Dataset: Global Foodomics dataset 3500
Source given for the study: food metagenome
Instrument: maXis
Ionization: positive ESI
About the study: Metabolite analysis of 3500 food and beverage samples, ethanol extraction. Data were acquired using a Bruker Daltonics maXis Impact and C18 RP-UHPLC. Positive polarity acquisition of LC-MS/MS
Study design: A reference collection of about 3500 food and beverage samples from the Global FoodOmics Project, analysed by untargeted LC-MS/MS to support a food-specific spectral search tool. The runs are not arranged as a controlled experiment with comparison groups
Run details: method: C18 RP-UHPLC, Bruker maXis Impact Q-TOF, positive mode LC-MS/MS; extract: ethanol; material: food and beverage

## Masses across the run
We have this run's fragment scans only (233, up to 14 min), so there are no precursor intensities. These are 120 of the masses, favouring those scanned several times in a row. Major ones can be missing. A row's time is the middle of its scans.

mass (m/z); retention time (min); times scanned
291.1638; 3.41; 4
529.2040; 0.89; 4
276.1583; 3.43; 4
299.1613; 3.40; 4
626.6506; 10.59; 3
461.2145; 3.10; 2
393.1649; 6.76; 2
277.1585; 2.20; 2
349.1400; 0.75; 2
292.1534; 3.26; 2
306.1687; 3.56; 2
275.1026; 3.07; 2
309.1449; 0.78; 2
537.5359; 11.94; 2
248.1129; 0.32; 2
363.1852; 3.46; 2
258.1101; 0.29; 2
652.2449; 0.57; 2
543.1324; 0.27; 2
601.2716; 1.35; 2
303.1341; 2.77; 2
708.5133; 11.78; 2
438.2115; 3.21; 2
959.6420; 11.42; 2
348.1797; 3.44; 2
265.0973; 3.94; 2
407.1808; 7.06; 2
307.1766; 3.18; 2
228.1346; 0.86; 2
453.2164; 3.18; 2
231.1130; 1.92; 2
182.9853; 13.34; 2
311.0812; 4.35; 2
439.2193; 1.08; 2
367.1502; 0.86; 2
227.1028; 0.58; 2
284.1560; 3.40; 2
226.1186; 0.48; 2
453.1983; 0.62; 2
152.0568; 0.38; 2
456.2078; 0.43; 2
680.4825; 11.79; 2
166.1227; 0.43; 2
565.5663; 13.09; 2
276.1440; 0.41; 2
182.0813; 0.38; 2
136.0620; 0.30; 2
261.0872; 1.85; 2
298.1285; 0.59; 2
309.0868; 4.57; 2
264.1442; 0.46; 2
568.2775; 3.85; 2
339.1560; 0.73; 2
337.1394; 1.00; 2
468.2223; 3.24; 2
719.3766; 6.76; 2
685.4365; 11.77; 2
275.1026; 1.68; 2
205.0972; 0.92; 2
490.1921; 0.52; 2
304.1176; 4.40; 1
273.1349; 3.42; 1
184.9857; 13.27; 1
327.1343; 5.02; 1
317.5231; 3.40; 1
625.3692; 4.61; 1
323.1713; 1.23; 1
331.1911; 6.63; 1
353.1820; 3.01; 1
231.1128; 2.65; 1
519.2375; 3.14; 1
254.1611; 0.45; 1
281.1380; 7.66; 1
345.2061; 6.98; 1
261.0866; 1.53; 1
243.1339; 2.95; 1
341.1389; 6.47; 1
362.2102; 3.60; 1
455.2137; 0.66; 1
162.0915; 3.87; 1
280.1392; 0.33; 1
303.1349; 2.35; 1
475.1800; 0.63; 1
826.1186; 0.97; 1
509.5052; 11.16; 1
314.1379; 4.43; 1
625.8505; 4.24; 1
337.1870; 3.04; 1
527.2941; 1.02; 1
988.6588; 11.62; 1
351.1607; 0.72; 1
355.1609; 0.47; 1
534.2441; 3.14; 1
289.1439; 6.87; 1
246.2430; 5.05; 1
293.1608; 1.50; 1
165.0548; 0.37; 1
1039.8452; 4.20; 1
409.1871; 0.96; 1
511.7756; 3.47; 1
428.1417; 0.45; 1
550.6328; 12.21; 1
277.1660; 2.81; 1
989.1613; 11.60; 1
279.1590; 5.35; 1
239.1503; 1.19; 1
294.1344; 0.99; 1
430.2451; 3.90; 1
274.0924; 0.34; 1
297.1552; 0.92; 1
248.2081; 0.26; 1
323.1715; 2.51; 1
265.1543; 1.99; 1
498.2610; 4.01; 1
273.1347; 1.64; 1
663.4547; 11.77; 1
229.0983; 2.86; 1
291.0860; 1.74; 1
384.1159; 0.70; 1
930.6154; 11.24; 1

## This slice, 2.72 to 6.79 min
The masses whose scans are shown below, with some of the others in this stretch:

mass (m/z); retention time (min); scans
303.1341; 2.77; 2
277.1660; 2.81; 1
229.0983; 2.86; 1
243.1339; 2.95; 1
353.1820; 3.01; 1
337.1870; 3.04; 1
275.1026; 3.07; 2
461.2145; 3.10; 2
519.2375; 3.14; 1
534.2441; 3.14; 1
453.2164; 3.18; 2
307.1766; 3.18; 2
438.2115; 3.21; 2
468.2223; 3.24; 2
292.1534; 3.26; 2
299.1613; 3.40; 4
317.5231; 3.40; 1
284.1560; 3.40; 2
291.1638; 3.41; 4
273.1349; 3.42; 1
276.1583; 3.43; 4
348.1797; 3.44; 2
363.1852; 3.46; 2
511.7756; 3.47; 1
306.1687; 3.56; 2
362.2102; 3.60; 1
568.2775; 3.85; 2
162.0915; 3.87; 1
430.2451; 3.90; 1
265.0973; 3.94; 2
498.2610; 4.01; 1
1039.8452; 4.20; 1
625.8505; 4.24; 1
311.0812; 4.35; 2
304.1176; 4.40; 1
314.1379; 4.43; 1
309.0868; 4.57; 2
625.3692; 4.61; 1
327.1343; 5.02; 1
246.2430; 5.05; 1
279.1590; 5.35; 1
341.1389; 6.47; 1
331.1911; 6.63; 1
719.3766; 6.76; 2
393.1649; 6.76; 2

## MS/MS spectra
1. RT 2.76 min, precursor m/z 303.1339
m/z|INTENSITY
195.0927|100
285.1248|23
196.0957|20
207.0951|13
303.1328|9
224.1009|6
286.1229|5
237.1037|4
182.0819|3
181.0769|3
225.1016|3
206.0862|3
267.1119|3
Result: Tentatively Aspergillspin B, OCC(O)C(O)CC(O)c1nccc2c1[nH]c1ccccc12 (C16H18N2O4, [M+H]+). (p = 0.63). Likely class: Harmala alkaloids.
Peaks:
303.1328 = precursor
285.1248 = C16H17N2O3+ (loss of H2O)
195.0927 = C13H11N2+
Ranked candidates for C16H18N2O4 [M+H]+:
Aspergillspin B, OCC(O)C(O)CC(O)c1nccc2c1[nH]c1ccccc12: 63%
not listed: 37%

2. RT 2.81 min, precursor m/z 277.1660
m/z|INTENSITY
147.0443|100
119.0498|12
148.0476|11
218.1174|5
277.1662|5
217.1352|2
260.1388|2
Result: [M+H]+, C14H20N4O2, NC(N)=NCCCCNC(=O)C=Cc1ccc(O)cc1, Coumaroyl agmatine [level 2]. Compound class: Cinnamic acids and derivatives.
Peaks:
277.1662 = precursor
218.1174 = C13H16NO2+ (loss of CH5N3)
147.0443 = C9H7O2+ coumaroyl acylium
119.0498 = C8H7O+

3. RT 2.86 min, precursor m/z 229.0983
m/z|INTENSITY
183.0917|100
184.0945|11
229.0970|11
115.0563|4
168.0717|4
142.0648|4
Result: [M+H]+ of C13H12N2O2, probably CC1=NC(C(=O)O)Cc2c1[nH]c1ccccc21. (p = 0.72).
Peaks:
229.0970 = precursor
183.0917 = C12H11N2+ (loss of CH2O2)
Ranked candidates for C13H12N2O2 [M+H]+:
CC1=NC(C(=O)O)Cc2c1[nH]c1ccccc21: 72%
not listed: 28%

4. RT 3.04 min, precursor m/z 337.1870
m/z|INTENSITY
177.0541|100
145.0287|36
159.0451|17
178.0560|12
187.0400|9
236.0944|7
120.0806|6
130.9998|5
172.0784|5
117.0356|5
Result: Ion formula probably C16H25N4O4+. This ion alone may not settle the call. (p = 0.54).
Peaks:
177.0541 = C10H9O3+
159.0451 = C10H7O2+
145.0287 = C9H5O2+
120.0806 = C8H10N+

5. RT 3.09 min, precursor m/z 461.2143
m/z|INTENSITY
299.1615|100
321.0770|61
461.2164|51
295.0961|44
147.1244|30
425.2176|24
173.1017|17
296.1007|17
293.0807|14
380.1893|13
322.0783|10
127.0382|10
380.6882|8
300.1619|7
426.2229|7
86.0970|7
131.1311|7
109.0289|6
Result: Precursor loses C6H10O5 to 299.1615. By mass alone: 147.1244 C5H15N4O+, 109.0289 C6H5O2+, 86.0970 C5H12N+.

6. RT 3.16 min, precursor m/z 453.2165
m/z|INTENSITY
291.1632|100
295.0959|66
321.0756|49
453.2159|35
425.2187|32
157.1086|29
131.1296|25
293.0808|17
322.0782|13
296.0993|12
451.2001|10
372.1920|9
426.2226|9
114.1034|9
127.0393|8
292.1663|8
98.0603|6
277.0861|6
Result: Precursor loses C6H10O5 to 291.1632. By mass alone: 157.1086 C6H13N4O+, 131.1296 C5H15N4+, 127.0393 C6H7O3+, 98.0603 C5H8NO+.

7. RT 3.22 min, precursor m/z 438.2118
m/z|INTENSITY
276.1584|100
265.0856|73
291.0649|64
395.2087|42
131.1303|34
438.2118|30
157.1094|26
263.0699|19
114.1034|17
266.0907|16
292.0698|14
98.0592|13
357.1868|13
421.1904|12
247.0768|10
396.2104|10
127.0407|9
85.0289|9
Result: Precursor loses C6H10O5 to 276.1584. By mass alone: 85.0289 C4H5O2+.

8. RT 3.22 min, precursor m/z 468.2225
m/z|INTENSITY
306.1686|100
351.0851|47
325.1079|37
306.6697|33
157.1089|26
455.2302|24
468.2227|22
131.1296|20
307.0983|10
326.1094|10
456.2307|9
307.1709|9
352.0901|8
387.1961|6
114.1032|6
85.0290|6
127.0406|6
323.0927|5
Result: By mass alone: 157.1089 C6H13N4O+, 131.1296 C5H15N4+, 85.0290 C4H5O2+.

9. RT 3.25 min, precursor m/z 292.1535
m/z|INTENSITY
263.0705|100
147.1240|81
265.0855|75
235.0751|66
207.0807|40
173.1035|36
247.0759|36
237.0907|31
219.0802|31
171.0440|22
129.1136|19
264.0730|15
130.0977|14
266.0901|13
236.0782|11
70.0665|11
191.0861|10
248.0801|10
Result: By mass alone: 173.1035 C6H13N4O2+, 147.1240 C5H15N4O+, 130.0977 C5H12N3O+, 129.1136 C5H13N4+.

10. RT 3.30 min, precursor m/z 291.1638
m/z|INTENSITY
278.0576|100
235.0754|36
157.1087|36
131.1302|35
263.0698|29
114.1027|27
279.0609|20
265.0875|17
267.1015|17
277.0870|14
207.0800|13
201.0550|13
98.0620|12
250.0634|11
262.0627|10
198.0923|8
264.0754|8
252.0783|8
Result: By mass alone: 114.1027 C5H12N3+.

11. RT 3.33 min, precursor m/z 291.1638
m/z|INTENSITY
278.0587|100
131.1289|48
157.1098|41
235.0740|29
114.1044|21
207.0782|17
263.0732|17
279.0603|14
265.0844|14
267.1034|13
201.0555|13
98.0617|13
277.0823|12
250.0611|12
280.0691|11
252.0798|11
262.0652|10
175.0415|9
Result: By mass alone: 131.1289 C5H15N4+.

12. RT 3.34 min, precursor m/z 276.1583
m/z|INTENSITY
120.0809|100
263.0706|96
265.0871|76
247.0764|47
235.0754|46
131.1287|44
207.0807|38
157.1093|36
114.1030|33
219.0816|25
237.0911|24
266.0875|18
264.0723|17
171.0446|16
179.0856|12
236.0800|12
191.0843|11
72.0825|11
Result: By mass alone: 120.0809 C8H10N+, 114.1030 C5H12N3+. Commonly read as 120.0809 (phenylalanine immonium), though other structures fit.

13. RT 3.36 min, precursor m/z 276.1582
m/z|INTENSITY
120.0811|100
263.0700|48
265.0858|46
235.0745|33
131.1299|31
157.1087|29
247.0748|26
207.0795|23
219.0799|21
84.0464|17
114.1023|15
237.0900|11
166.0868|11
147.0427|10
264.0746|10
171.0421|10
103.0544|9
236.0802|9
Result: By mass alone: 157.1087 C6H13N4O+, 131.1299 C5H15N4+, 120.0811 C8H10N+, 114.1023 C5H12N3+, 103.0544 C8H7+. Commonly read as 120.0811 (phenylalanine immonium), though other structures fit.

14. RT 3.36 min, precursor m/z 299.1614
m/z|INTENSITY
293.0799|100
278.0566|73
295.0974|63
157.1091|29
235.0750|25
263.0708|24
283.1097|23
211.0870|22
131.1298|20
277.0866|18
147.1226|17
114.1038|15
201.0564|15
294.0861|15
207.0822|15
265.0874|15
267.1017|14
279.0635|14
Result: By mass alone: 157.1091 C6H13N4O+, 131.1298 C5H15N4+.

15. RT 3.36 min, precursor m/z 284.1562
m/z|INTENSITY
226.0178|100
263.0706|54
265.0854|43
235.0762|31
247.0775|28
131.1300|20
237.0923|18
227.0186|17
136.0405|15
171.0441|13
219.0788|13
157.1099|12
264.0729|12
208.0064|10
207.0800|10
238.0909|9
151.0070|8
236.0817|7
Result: By mass alone: 131.1300 C5H15N4+.

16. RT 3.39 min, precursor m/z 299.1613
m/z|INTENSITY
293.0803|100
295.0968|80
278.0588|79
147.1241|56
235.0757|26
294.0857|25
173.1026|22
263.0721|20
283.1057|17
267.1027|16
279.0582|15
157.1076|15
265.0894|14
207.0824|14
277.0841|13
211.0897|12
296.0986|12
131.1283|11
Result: By mass alone: 147.1241 C5H15N4O+.

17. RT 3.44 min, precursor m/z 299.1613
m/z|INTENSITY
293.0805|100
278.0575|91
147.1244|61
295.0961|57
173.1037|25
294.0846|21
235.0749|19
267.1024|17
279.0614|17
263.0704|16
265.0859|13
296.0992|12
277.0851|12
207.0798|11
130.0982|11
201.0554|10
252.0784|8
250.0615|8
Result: By mass alone: 147.1244 C5H15N4O+.

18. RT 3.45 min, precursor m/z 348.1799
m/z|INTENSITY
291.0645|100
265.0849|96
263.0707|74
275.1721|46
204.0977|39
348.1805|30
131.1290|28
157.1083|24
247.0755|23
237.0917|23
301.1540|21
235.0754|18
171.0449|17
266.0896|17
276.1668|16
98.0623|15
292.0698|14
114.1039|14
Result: By mass alone: 157.1083 C6H13N4O+, 131.1290 C5H15N4+.

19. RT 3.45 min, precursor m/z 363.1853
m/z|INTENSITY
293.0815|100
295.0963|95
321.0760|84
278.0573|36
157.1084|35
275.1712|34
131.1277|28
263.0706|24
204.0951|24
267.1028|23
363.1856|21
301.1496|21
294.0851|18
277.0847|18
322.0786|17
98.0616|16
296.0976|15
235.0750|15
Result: By mass alone: 157.1084 C6H13N4O+.

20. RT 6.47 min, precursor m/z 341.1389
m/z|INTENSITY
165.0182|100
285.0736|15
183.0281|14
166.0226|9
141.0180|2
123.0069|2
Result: The ion is C20H21O5+. A better scan would help confirm this. (p = 0.96).
Peaks:
165.0182 = C8H5O4+

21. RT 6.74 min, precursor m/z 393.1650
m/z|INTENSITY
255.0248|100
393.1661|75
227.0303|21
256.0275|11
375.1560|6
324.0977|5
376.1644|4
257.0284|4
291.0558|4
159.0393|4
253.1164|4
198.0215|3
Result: Formula candidates: C19H25N2O7+ 0.42.

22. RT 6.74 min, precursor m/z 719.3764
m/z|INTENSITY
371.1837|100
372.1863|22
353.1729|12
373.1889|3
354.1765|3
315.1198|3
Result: Ion formula probably C40H56NaO10+. (p = 0.88). Likely class: Prenol lipids.
Peaks:
371.1837 = C20H28NaO5+
353.1729 = C20H26NaO4+

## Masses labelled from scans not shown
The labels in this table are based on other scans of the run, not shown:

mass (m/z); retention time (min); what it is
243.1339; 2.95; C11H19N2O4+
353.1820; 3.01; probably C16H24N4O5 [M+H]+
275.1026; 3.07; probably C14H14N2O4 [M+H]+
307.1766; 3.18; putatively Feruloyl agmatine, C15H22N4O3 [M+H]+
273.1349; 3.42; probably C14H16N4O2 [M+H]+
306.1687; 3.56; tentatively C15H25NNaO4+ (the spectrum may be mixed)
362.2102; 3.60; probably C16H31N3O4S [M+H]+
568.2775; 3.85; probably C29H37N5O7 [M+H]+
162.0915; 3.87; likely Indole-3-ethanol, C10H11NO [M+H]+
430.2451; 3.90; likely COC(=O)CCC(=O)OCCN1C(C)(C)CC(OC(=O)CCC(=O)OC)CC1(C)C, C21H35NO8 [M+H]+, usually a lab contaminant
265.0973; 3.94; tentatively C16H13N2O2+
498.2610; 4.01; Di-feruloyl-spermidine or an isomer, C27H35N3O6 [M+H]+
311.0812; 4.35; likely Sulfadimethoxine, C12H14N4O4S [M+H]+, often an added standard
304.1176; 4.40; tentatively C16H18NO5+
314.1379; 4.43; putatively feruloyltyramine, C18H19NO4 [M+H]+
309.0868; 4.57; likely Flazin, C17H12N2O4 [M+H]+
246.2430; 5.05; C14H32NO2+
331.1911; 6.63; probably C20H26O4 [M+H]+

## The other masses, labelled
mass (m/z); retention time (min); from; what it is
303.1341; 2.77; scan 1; tentatively Aspergillspin B, C16H18N2O4 [M+H]+
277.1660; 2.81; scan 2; putatively Coumaroyl agmatine, C14H20N4O2 [M+H]+
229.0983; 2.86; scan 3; likely CC1=NC(C(=O)O)Cc2c1[nH]c1ccccc21, C13H12N2O2 [M+H]+
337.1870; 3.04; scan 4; tentatively C16H25N4O4+
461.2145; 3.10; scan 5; unlabelled
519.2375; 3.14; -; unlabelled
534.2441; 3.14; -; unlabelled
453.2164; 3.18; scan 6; unlabelled
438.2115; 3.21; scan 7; unlabelled
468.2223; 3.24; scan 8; unlabelled
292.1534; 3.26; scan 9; unlabelled
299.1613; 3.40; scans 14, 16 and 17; unlabelled
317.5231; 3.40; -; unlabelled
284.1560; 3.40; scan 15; unlabelled
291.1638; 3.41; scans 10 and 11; unlabelled
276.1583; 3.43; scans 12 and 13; unlabelled
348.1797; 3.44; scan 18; unlabelled
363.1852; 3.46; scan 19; unlabelled
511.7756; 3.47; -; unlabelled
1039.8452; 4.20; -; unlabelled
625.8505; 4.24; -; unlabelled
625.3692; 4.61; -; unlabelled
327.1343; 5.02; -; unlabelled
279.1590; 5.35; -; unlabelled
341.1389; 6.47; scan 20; probably C20H21O5+
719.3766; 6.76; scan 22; tentatively C40H56NaO10+
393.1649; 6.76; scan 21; unlabelled